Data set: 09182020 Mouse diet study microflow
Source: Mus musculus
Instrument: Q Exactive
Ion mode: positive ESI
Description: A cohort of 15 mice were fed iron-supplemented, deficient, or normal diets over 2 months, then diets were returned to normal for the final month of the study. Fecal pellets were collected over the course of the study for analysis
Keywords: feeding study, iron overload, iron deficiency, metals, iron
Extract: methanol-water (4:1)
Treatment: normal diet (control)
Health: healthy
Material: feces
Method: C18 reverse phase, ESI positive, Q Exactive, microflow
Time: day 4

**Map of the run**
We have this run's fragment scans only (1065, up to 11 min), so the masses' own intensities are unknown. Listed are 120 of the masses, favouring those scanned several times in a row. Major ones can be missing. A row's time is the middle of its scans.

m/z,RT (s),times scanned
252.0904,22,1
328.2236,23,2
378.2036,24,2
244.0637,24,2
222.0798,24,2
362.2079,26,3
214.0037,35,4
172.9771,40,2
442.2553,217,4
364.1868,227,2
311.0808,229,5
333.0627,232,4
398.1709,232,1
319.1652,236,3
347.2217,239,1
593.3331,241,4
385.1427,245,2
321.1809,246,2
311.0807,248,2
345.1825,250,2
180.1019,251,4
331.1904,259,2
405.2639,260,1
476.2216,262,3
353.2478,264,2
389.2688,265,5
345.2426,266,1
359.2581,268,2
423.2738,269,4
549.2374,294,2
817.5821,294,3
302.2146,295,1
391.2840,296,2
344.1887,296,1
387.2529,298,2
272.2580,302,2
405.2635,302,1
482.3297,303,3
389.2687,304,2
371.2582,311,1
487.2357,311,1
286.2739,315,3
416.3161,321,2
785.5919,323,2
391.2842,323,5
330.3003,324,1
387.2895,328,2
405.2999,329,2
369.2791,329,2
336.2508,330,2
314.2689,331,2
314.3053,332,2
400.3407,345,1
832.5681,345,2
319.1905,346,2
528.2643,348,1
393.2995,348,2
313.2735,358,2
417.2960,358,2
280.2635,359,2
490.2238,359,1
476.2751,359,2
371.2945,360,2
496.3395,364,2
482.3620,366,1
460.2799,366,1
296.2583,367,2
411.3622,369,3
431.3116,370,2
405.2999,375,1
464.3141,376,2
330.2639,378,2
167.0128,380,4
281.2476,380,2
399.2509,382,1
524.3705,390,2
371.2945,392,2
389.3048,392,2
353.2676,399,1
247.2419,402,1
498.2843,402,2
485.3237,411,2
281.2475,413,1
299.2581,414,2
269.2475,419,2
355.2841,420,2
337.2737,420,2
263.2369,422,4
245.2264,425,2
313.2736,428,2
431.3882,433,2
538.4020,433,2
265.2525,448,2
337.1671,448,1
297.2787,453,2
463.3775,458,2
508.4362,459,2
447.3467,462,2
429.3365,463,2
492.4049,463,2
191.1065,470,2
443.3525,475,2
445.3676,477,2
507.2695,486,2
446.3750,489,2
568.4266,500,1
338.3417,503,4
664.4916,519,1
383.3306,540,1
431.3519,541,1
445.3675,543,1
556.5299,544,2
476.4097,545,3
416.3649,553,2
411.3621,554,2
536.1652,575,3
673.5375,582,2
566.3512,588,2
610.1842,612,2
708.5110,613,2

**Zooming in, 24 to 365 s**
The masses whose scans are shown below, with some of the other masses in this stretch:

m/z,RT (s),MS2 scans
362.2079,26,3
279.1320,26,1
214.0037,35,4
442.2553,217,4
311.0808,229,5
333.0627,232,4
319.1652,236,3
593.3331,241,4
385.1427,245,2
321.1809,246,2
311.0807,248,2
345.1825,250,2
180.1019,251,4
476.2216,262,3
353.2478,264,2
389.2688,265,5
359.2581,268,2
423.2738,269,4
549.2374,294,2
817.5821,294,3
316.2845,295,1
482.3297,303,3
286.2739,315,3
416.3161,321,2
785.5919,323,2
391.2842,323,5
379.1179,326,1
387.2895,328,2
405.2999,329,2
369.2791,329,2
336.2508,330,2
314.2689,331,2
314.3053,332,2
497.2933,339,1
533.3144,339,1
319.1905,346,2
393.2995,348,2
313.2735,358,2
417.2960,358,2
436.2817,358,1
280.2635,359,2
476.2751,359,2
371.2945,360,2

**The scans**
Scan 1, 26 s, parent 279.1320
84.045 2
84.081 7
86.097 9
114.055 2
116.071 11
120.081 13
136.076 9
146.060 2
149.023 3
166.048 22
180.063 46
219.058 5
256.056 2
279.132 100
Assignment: Fragments with one fitting formula: 136.076 C8H10NO+, 120.081 C8H10N+, 116.071 C5H10NO2+, 114.055 C5H8NO2+, 84.081 C5H10N+. Possible markers: 136.076 (tyrosine immonium), 120.081 (phenylalanine immonium), 84.081 (lysine or pipecolate immonium).

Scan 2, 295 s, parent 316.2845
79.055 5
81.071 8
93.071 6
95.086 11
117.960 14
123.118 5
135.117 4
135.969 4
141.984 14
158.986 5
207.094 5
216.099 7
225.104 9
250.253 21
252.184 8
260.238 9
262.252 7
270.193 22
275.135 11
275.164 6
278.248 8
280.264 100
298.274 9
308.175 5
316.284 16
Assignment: Likely formula C18H37NO3 ([M+H]+, ion C18H38NO3+).
Fragment ions:
- 316.284 precursor
- 280.264 C18H34NO+ (2 H2O lost)
- 250.253 C17H32N+
- 135.117 C10H15+
- 123.118 C9H15+
- 95.086 C7H11+
- 93.071 C7H9+
- 81.071 C6H9+
- 79.055 C6H7+

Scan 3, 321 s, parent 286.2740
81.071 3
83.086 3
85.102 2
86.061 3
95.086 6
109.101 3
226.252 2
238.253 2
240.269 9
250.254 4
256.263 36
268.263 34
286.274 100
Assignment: Composition C17H36NO2+; not identified further.
Fragment ions:
- 286.274 precursor
- 268.263 C17H34NO+ (H2O lost)
- 256.263 C16H34NO+ (CH2O lost)
- 250.254 C17H32N+ (2 H2O lost)
- 240.269 C16H34N+ (CH2O2 lost)
- 238.253 C16H32N+ (CH4O2 lost)
- 109.101 C8H13+
- 95.086 C7H11+
- 86.061 C4H8NO+
- 85.102 C6H13+
- 83.086 C6H11+
- 81.071 C6H9+

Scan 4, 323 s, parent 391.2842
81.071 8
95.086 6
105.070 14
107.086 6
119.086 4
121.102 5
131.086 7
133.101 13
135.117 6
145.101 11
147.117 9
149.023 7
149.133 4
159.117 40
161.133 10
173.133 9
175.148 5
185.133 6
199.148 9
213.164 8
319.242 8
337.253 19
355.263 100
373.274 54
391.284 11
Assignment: Likely formula C24H38O4 ([M+H]+, ion C24H39O4+). Class: Steroids and steroid derivatives.
Possible structures for C24H38O4 [M+H]+ (probability):
- CC(CCC(=O)O)C1CCC2C3CC(=O)C4CC(O)CCC4(C)C3CCC12C 9%
- 3beta,7beta-Dihydroxychol-5-en-24-oic Acid, CC(CCC(=O)O)C1CCC2C3C(O)C=C4CC(O)CCC4(C)C3CCC12C 5%
- not listed 86%
Fragment ions:
- 391.284 precursor
- 373.274 C24H37O3+ (H2O lost)
- 355.263 C24H35O2+ (2 H2O lost)
- 337.253 C24H33O+ (3 H2O lost)
- 319.242 C24H31+
- 213.164 C16H21+
- 199.148 C15H19+
- 185.133 C14H17+
- 175.148 C13H19+
- 173.133 C13H17+
- 161.133 C12H17+
- 159.117 C12H15+
- 149.133 C11H17+
- 149.023 C8H5O3+
- 147.117 C11H15+
- 145.101 C11H13+
- 135.117 C10H15+
- 133.101 C10H13+
- 131.086 C10H11+
- 119.086 C9H11+
- 107.086 C8H11+
- 105.070 C8H9+
- 95.086 C7H11+
- 81.071 C6H9+

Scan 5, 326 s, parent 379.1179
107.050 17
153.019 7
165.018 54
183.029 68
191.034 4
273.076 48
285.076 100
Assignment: Composition C22H19O6+; not identified further. Class: Diarylheptanoids.
Fragment ions:
- 285.076 C16H13O5+ (C6H6O lost)
- 273.076 C15H13O5+
- 191.034 C10H7O4+
- 183.029 C8H7O5+
- 165.018 C8H5O4+
- 153.019 C7H5O4+
- 107.050 C7H7O+

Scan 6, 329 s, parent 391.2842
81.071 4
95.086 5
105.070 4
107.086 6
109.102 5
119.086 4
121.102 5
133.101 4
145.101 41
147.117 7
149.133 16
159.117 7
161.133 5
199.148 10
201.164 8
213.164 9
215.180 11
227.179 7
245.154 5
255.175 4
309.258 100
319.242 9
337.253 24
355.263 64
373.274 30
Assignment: Level 2: 12-Ketolithocholic acid | C24H38O4 | [M+H]+ | CC(CCC(=O)O)C1CCC2C3CCC4CC(O)CCC4(C)C3CC(=O)C12C A positional isomer or stereoisomer could give the same spectrum. (Lipids and lipid-like molecules / Steroids and steroid derivatives).
Fragment ions:
- 373.274 C24H37O3+ (H2O lost)
- 355.263 C24H35O2+ (2 H2O lost)
- 337.253 C24H33O+ (3 H2O lost)
- 319.242 C24H31+
- 309.258 C23H33+
- 245.154 C16H21O2+
- 227.179 C17H23+
- 215.180 C16H23+
- 213.164 C16H21+
- 201.164 C15H21+
- 199.148 C15H19+
- 161.133 C12H17+
- 159.117 C12H15+
- 149.133 C11H17+
- 147.117 C11H15+
- 145.101 C11H13+
- 133.101 C10H13+
- 119.086 C9H11+
- 109.102 C8H13+
- 107.086 C8H11+
- 105.070 C8H9+
- 95.086 C7H11+
- 81.071 C6H9+

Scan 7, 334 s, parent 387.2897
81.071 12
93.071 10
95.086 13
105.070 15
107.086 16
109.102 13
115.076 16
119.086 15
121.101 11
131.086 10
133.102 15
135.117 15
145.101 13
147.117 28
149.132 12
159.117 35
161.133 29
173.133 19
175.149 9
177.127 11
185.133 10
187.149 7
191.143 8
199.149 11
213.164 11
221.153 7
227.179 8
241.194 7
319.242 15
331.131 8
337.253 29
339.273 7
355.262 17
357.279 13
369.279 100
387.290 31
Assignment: Composition C25H39O3+; not identified further. Class: Steroids and steroid derivatives.
Fragment ions:
- 387.290 precursor
- 369.279 C25H37O2+ (H2O lost)
- 357.279 C24H37O2+ (CH2O lost)
- 337.253 C24H33O+
- 319.242 C24H31+
- 227.179 C17H23+
- 221.153 C14H21O2+
- 213.164 C16H21+
- 199.149 C15H19+
- 191.143 C13H19O+
- 187.149 C14H19+
- 185.133 C14H17+
- 177.127 C12H17O+
- 175.149 C13H19+
- 173.133 C13H17+
- 161.133 C12H17+
- 159.117 C12H15+
- 149.132 C11H17+
- 147.117 C11H15+
- 145.101 C11H13+
- 135.117 C10H15+
- 133.102 C10H13+
- 131.086 C10H11+
- 119.086 C9H11+
- 115.076 C6H11O2+
- 109.102 C8H13+
- 107.086 C8H11+
- 105.070 C8H9+
- 95.086 C7H11+
- 93.071 C7H9+
- 81.071 C6H9+

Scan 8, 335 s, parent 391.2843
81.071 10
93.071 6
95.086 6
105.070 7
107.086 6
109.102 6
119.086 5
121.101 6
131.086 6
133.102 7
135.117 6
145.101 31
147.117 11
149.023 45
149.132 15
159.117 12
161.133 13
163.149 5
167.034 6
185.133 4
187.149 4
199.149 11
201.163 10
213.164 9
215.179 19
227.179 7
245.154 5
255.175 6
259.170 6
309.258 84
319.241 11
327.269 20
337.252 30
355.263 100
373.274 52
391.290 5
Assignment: [M+H]+, C24H38O4, CC(CCC(=O)O)C1CCC2C3CCC4CC(O)CCC4(C)C3CC(=O)C12C, 12-Ketolithocholic acid [level 2]. Belongs to Steroids and steroid derivatives.
Fragment ions:
- 391.290 precursor
- 373.274 C24H37O3+ (H2O lost)
- 355.263 C24H35O2+ (2 H2O lost)
- 337.252 C24H33O+ (3 H2O lost)
- 327.269 C23H35O+ (CH2O2 + H2O lost)
- 309.258 C23H33+
- 259.170 C17H23O2+
- 245.154 C16H21O2+
- 227.179 C17H23+
- 215.179 C16H23+
- 213.164 C16H21+
- 199.149 C15H19+
- 167.034 C8H7O4+
- 163.149 C12H19+
- 161.133 C12H17+
- 159.117 C12H15+
- 149.132 C11H17+
- 149.023 C8H5O3+
- 147.117 C11H15+
- 145.101 C11H13+
- 133.102 C10H13+
- 119.086 C9H11+
- 109.102 C8H13+
- 107.086 C8H11+
- 105.070 C8H9+
- 95.086 C7H11+
- 81.071 C6H9+

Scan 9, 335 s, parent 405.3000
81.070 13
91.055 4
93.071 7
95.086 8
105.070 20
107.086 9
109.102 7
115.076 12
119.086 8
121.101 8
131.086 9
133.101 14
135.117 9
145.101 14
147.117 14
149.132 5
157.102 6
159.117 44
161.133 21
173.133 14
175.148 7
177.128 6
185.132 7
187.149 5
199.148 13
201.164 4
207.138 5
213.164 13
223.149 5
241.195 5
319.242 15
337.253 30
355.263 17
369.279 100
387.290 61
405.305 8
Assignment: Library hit: COC(=O)CCC(C)C1CCC2C3CC(=O)C4CC(O)CCC4(C)C3CCC12C; C25H40O4; [M+H]+. Belongs to Lipids and lipid-like molecules / Steroids and steroid derivatives.
Fragment ions:
- 405.305 precursor
- 387.290 C25H39O3+ (H2O lost)
- 369.279 C25H37O2+ (2 H2O lost)
- 355.263 C24H35O2+
- 337.253 C24H33O+
- 319.242 C24H31+
- 213.164 C16H21+
- 207.138 C13H19O2+
- 201.164 C15H21+
- 199.148 C15H19+
- 187.149 C14H19+
- 185.132 C14H17+
- 177.128 C12H17O+
- 175.148 C13H19+
- 173.133 C13H17+
- 161.133 C12H17+
- 159.117 C12H15+
- 157.102 C12H13+
- 149.132 C11H17+
- 147.117 C11H15+
- 145.101 C11H13+
- 135.117 C10H15+
- 133.101 C10H13+
- 131.086 C10H11+
- 119.086 C9H11+
- 115.076 C6H11O2+ (*C(C)CCC(=O)OC)
- 109.102 C8H13+
- 107.086 C8H11+
- 105.070 C8H9+
- 95.086 C7H11+
- 93.071 C7H9+
- 91.055 C7H7+
- 81.070 C6H9+

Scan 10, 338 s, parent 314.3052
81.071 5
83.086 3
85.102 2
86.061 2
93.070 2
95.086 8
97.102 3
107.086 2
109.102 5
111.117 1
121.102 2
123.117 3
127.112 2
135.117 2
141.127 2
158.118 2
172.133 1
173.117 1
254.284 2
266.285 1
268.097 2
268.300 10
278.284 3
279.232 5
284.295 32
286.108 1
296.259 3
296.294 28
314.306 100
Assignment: Composition C19H40NO2+; not identified further.
Fragment ions:
- 314.306 precursor
- 296.294 C19H38NO+ (H2O lost)
- 284.295 C18H38NO+ (CH2O lost)
- 278.284 C19H36N+ (2 H2O lost)
- 268.300 C18H38N+ (CH2O2 lost)
- 266.285 C18H36N+ (CH4O2 lost)
- 254.284 C17H36N+ (C2H4O2 lost)
- 172.133 C9H18NO2+
- 158.118 C8H16NO2+
- 141.127 C9H17O+
- 135.117 C10H15+
- 127.112 C8H15O+
- 123.117 C9H15+
- 111.117 C8H15+
- 109.102 C8H13+
- 107.086 C8H11+
- 97.102 C7H13+
- 95.086 C7H11+
- 93.070 C7H9+
- 86.061 C4H8NO+
- 85.102 C6H13+
- 83.086 C6H11+
- 81.071 C6H9+

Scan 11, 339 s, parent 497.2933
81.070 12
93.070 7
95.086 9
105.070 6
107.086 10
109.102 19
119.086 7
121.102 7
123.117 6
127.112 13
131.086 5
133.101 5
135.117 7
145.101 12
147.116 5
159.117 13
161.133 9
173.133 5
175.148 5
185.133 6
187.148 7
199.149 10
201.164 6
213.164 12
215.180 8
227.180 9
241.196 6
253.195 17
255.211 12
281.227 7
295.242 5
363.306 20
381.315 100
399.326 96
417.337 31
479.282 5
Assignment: Composition C27H45O6S+; not identified further. Class: Steroids and steroid derivatives.
Fragment ions:
- 479.282 C27H43O5S+ (H2O lost)
- 417.337 C27H45O3+ (SO3 lost)
- 399.326 C27H43O2+ (H2O4S lost)
- 295.242 C22H31+
- 281.227 C21H29+
- 255.211 C19H27+
- 253.195 C19H25+
- 241.196 C18H25+
- 227.180 C17H23+
- 215.180 C16H23+
- 213.164 C16H21+
- 201.164 C15H21+
- 199.149 C15H19+
- 187.148 C14H19+
- 185.133 C14H17+
- 175.148 C13H19+
- 173.133 C13H17+
- 161.133 C12H17+
- 159.117 C12H15+
- 147.116 C11H15+
- 145.101 C11H13+
- 135.117 C10H15+
- 133.101 C10H13+
- 131.086 C10H11+
- 127.112 C8H15O+
- 123.117 C9H15+
- 119.086 C9H11+
- 109.102 C8H13+
- 107.086 C8H11+
- 105.070 C8H9+
- 95.086 C7H11+
- 93.070 C7H9+
- 81.070 C6H9+

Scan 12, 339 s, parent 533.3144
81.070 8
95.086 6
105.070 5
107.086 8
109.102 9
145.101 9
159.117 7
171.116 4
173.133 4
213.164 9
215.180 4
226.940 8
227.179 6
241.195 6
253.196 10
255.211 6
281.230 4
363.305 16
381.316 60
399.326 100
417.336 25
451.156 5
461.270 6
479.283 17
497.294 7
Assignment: Composition C27H49O8S+; not identified further.

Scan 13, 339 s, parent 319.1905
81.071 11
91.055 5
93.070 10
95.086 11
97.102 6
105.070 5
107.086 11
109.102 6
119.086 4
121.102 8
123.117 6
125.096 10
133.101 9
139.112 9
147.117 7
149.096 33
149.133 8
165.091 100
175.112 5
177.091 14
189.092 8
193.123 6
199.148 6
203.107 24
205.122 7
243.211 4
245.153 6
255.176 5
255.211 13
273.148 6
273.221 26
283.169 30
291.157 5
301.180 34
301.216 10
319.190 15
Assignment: Composition C19H27O4+; not identified further.
Fragment ions:
- 319.190 precursor
- 301.180 C19H25O3+ (H2O lost)
- 283.169 C19H23O2+ (2 H2O lost)
- 245.153 C16H21O2+ (C3H6O2 lost)
- 205.122 C13H17O2+
- 203.107 C13H15O2+
- 199.148 C15H19+
- 193.123 C12H17O2+
- 189.092 C12H13O2+
- 177.091 C11H13O2+
- 175.112 C12H15O+
- 165.091 C10H13O2+
- 149.133 C11H17+
- 149.096 C10H13O+
- 147.117 C11H15+
- 139.112 C9H15O+
- 133.101 C10H13+
- 125.096 C8H13O+
- 123.117 C9H15+
- 119.086 C9H11+
- 109.102 C8H13+
- 107.086 C8H11+
- 105.070 C8H9+
- 97.102 C7H13+
- 95.086 C7H11+
- 93.070 C7H9+
- 91.055 C7H7+
- 81.071 C6H9+

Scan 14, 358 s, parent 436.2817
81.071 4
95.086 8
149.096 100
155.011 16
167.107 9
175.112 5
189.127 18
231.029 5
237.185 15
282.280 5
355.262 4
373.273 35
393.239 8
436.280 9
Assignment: Fragments with one fitting formula: 167.107 C10H15O2+, 149.096 C10H13O+, 95.086 C7H11+.

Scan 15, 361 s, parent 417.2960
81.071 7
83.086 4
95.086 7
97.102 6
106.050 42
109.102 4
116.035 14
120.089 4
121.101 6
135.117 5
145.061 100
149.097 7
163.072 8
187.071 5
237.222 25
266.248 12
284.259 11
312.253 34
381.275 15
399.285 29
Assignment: Likely formula C21H40N2O6 ([M+H]+, ion C21H41N2O6+). Class: Carboxylic acids and derivatives.
Possible structures for C21H40N2O6 [M+H]+ (probability):
- CCCCCCCCCCCCCC(O)CC(=O)NCC(=O)NC(CO)C(=O)O (in silico) 15%
- CC(C)CCCCCCCCCCC(O)CC(=O)NCC(=O)NC(CO)C(=O)O (in silico) 6%
- not listed 79%
Fragment ions:
- 381.275 C21H37N2O4+ (2 H2O lost)
- 312.253 C18H34NO3+
- 284.259 C17H34NO2+
- 266.248 C17H32NO+
- 237.222 C16H29O+
- 187.071 C7H11N2O4+
- 163.072 C5H11N2O4+
- 149.097 C10H13O+
- 145.061 C5H9N2O3+
- 135.117 C10H15+
- 116.035 C4H6NO3+
- 109.102 C8H13+
- 106.050 C3H8NO3+
- 97.102 C7H13+
- 95.086 C7H11+
- 83.086 C6H11+
- 81.071 C6H9+

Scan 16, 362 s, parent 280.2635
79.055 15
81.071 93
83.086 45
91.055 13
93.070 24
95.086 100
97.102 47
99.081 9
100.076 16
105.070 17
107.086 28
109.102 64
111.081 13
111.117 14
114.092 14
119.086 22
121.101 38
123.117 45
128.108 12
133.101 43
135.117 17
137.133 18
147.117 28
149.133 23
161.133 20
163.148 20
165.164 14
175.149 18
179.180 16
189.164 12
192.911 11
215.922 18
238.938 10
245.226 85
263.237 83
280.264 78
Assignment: Composition C18H34NO+; not identified further.
Fragment ions:
- 280.264 precursor
- 263.237 C18H31O+ (NH3 lost)
- 245.226 C18H29+ (H2O + NH3 lost)
- 179.180 C13H23+
- 165.164 C12H21+
- 163.148 C12H19+
- 149.133 C11H17+
- 147.117 C11H15+
- 137.133 C10H17+
- 135.117 C10H15+
- 133.101 C10H13+
- 128.108 C7H14NO+
- 123.117 C9H15+
- 119.086 C9H11+
- 114.092 C6H12NO+
- 111.117 C8H15+
- 111.081 C7H11O+
- 109.102 C8H13+
- 107.086 C8H11+
- 105.070 C8H9+
- 100.076 C5H10NO+
- 99.081 C6H11O+
- 97.102 C7H13+
- 95.086 C7H11+
- 93.070 C7H9+
- 91.055 C7H7+
- 83.086 C6H11+
- 81.071 C6H9+
- 79.055 C6H7+

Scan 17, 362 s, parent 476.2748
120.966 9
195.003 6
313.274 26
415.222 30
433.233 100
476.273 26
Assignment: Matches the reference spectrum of LPE 16:0: C21H44NO7P, ion [M+Na]+. Belongs to lysophosphatidylethanolamine.
Fragment ions:
- 476.273 precursor
- 433.233 C19H39NaO7P+ (C2H5N lost)
- 415.222 C19H37NaO6P+ (C2H7NO lost)
- 313.274 C19H37O3+
- 195.003 C3H9NaO6P+

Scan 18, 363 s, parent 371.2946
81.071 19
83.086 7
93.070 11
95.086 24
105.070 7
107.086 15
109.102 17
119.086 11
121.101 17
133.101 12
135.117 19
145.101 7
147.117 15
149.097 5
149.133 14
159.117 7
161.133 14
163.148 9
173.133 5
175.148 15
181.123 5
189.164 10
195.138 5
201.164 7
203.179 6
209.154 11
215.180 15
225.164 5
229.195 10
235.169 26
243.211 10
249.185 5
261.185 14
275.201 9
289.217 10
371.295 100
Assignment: Composition C25H39O2+; not identified further. Class: Steroids and steroid derivatives.
Fragment ions:
- 371.295 precursor
- 289.217 C19H29O2+ (C6H10 lost)
- 275.201 C18H27O2+ (C7H12 lost)
- 261.185 C17H25O2+
- 249.185 C16H25O2+
- 243.211 C18H27+
- 235.169 C15H23O2+
- 229.195 C17H25+
- 225.164 C17H21+
- 215.180 C16H23+
- 209.154 C13H21O2+
- 203.179 C15H23+
- 201.164 C15H21+
- 195.138 C12H19O2+
- 189.164 C14H21+
- 181.123 C11H17O2+
- 175.148 C13H19+
- 173.133 C13H17+
- 163.148 C12H19+
- 161.133 C12H17+
- 159.117 C12H15+
- 149.133 C11H17+
- 149.097 C10H13O+
- 147.117 C11H15+
- 145.101 C11H13+
- 135.117 C10H15+
- 133.101 C10H13+
- 119.086 C9H11+
- 109.102 C8H13+
- 107.086 C8H11+
- 105.070 C8H9+
- 95.086 C7H11+
- 93.070 C7H9+
- 83.086 C6H11+
- 81.071 C6H9+

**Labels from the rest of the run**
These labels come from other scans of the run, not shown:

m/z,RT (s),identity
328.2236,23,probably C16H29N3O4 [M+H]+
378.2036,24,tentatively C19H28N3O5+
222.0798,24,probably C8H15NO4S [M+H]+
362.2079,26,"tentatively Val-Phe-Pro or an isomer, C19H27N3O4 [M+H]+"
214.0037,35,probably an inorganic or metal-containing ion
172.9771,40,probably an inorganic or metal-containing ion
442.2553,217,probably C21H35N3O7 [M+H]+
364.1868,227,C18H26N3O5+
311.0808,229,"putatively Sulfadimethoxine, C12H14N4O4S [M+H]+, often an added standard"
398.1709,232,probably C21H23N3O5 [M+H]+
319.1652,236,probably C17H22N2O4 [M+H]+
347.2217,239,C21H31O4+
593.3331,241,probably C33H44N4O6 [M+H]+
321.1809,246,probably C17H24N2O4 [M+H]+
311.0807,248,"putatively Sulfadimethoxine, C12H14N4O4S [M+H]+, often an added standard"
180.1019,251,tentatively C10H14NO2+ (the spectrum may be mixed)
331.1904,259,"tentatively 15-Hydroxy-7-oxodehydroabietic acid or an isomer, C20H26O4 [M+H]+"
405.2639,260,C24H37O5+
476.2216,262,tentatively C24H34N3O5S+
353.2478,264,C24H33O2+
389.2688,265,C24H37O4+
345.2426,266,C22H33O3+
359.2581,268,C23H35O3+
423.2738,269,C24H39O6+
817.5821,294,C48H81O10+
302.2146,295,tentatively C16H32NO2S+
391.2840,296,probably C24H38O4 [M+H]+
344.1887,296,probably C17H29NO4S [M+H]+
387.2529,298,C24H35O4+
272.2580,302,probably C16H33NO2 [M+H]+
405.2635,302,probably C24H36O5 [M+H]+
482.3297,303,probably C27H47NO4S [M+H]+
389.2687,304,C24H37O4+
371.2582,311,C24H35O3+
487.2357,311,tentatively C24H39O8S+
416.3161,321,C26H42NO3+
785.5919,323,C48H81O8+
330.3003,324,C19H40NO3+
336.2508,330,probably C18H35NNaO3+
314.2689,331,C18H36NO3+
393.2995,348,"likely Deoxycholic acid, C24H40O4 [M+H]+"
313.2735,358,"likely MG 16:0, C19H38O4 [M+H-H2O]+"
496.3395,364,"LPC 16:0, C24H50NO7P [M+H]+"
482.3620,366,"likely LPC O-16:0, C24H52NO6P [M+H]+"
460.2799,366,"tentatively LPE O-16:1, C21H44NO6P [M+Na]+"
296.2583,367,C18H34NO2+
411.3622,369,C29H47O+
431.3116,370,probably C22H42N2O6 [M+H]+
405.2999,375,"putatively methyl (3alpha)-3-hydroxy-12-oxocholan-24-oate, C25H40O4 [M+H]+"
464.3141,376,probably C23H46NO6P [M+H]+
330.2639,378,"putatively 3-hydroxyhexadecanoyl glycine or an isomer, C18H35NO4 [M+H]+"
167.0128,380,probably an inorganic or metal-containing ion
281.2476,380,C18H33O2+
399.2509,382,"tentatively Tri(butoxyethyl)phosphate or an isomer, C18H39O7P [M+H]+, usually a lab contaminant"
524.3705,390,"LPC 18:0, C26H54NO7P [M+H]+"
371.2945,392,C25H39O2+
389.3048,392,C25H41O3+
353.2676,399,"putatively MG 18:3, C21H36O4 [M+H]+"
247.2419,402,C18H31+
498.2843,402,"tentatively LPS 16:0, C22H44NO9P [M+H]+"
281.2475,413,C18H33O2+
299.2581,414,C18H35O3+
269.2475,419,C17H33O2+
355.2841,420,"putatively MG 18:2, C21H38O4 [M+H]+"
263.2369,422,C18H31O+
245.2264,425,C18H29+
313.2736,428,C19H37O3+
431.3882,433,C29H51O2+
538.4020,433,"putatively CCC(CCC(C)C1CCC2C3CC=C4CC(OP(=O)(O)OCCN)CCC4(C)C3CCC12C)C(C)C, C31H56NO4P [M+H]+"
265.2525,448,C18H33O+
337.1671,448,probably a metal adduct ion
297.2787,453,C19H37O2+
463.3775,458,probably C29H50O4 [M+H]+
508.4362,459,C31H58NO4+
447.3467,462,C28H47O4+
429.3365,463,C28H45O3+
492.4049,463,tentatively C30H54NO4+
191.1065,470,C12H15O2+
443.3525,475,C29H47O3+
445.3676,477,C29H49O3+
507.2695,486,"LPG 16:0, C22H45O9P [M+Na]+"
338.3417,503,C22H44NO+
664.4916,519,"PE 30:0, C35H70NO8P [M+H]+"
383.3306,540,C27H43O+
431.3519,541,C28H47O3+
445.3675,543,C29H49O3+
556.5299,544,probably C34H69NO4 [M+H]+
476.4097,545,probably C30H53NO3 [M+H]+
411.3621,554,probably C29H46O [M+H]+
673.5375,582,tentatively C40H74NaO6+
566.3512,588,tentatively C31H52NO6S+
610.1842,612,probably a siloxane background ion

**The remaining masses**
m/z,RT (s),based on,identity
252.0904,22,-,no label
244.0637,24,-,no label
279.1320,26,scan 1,no label
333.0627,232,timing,"probably [M+Na]+ of the molecule that gives 311.0808 (putatively Sulfadimethoxine), often an added standard"
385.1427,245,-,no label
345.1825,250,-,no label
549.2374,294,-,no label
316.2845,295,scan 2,probably C18H37NO3 [M+H]+
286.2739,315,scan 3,C17H36NO2+
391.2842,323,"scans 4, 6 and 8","putatively 12-Ketolithocholic acid, C24H38O4 [M+H]+"
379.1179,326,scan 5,C22H19O6+
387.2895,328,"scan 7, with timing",probably [M+H-H2O]+ of the molecule that gives 405.2999 (C25H40O4)
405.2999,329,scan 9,"putatively COC(=O)CCC(C)C1CCC2C3CC(=O)C4CC(O)CCC4(C)C3CCC12C, C25H40O4 [M+H]+"
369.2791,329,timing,probably [M+H-2H2O]+ of the molecule that gives 405.2999 (C25H40O4)
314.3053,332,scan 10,C19H40NO2+
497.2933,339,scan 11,C27H45O6S+
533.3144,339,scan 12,probably C27H49O8S+
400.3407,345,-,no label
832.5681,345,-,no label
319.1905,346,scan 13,C19H27O4+
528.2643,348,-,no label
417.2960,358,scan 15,probably C21H40N2O6 [M+H]+
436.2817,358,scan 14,no label
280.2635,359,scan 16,C18H34NO+
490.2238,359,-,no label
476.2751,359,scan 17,"putatively LPE 16:0, C21H44NO7P [M+Na]+"
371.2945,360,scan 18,C25H39O2+
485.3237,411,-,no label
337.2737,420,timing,probably [M+H-H2O]+ of the molecule that gives 355.2841 (putatively MG 18:2)
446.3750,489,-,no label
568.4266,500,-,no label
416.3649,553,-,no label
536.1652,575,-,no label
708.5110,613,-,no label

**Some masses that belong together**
- At 229 s, 2 masses probably come from one molecule, putatively Sulfadimethoxine (C12H14N4O4S), often an added standard: 311.0808 [M+H]+ and 333.0627 [M+Na]+.
- At 329 s, 3 masses probably come from one molecule, putatively COC(=O)CCC(C)C1CCC2C3CC(=O)C4CC(O)CCC4(C)C3CCC12C (C25H40O4): 405.2999 [M+H]+, 387.2895 [M+H-H2O]+ and 369.2791 [M+H-2H2O]+.
- At 420 s, 2 masses probably come from one molecule, putatively MG 18:2 (C21H38O4): 355.2841 [M+H]+ and 337.2737 [M+H-H2O]+.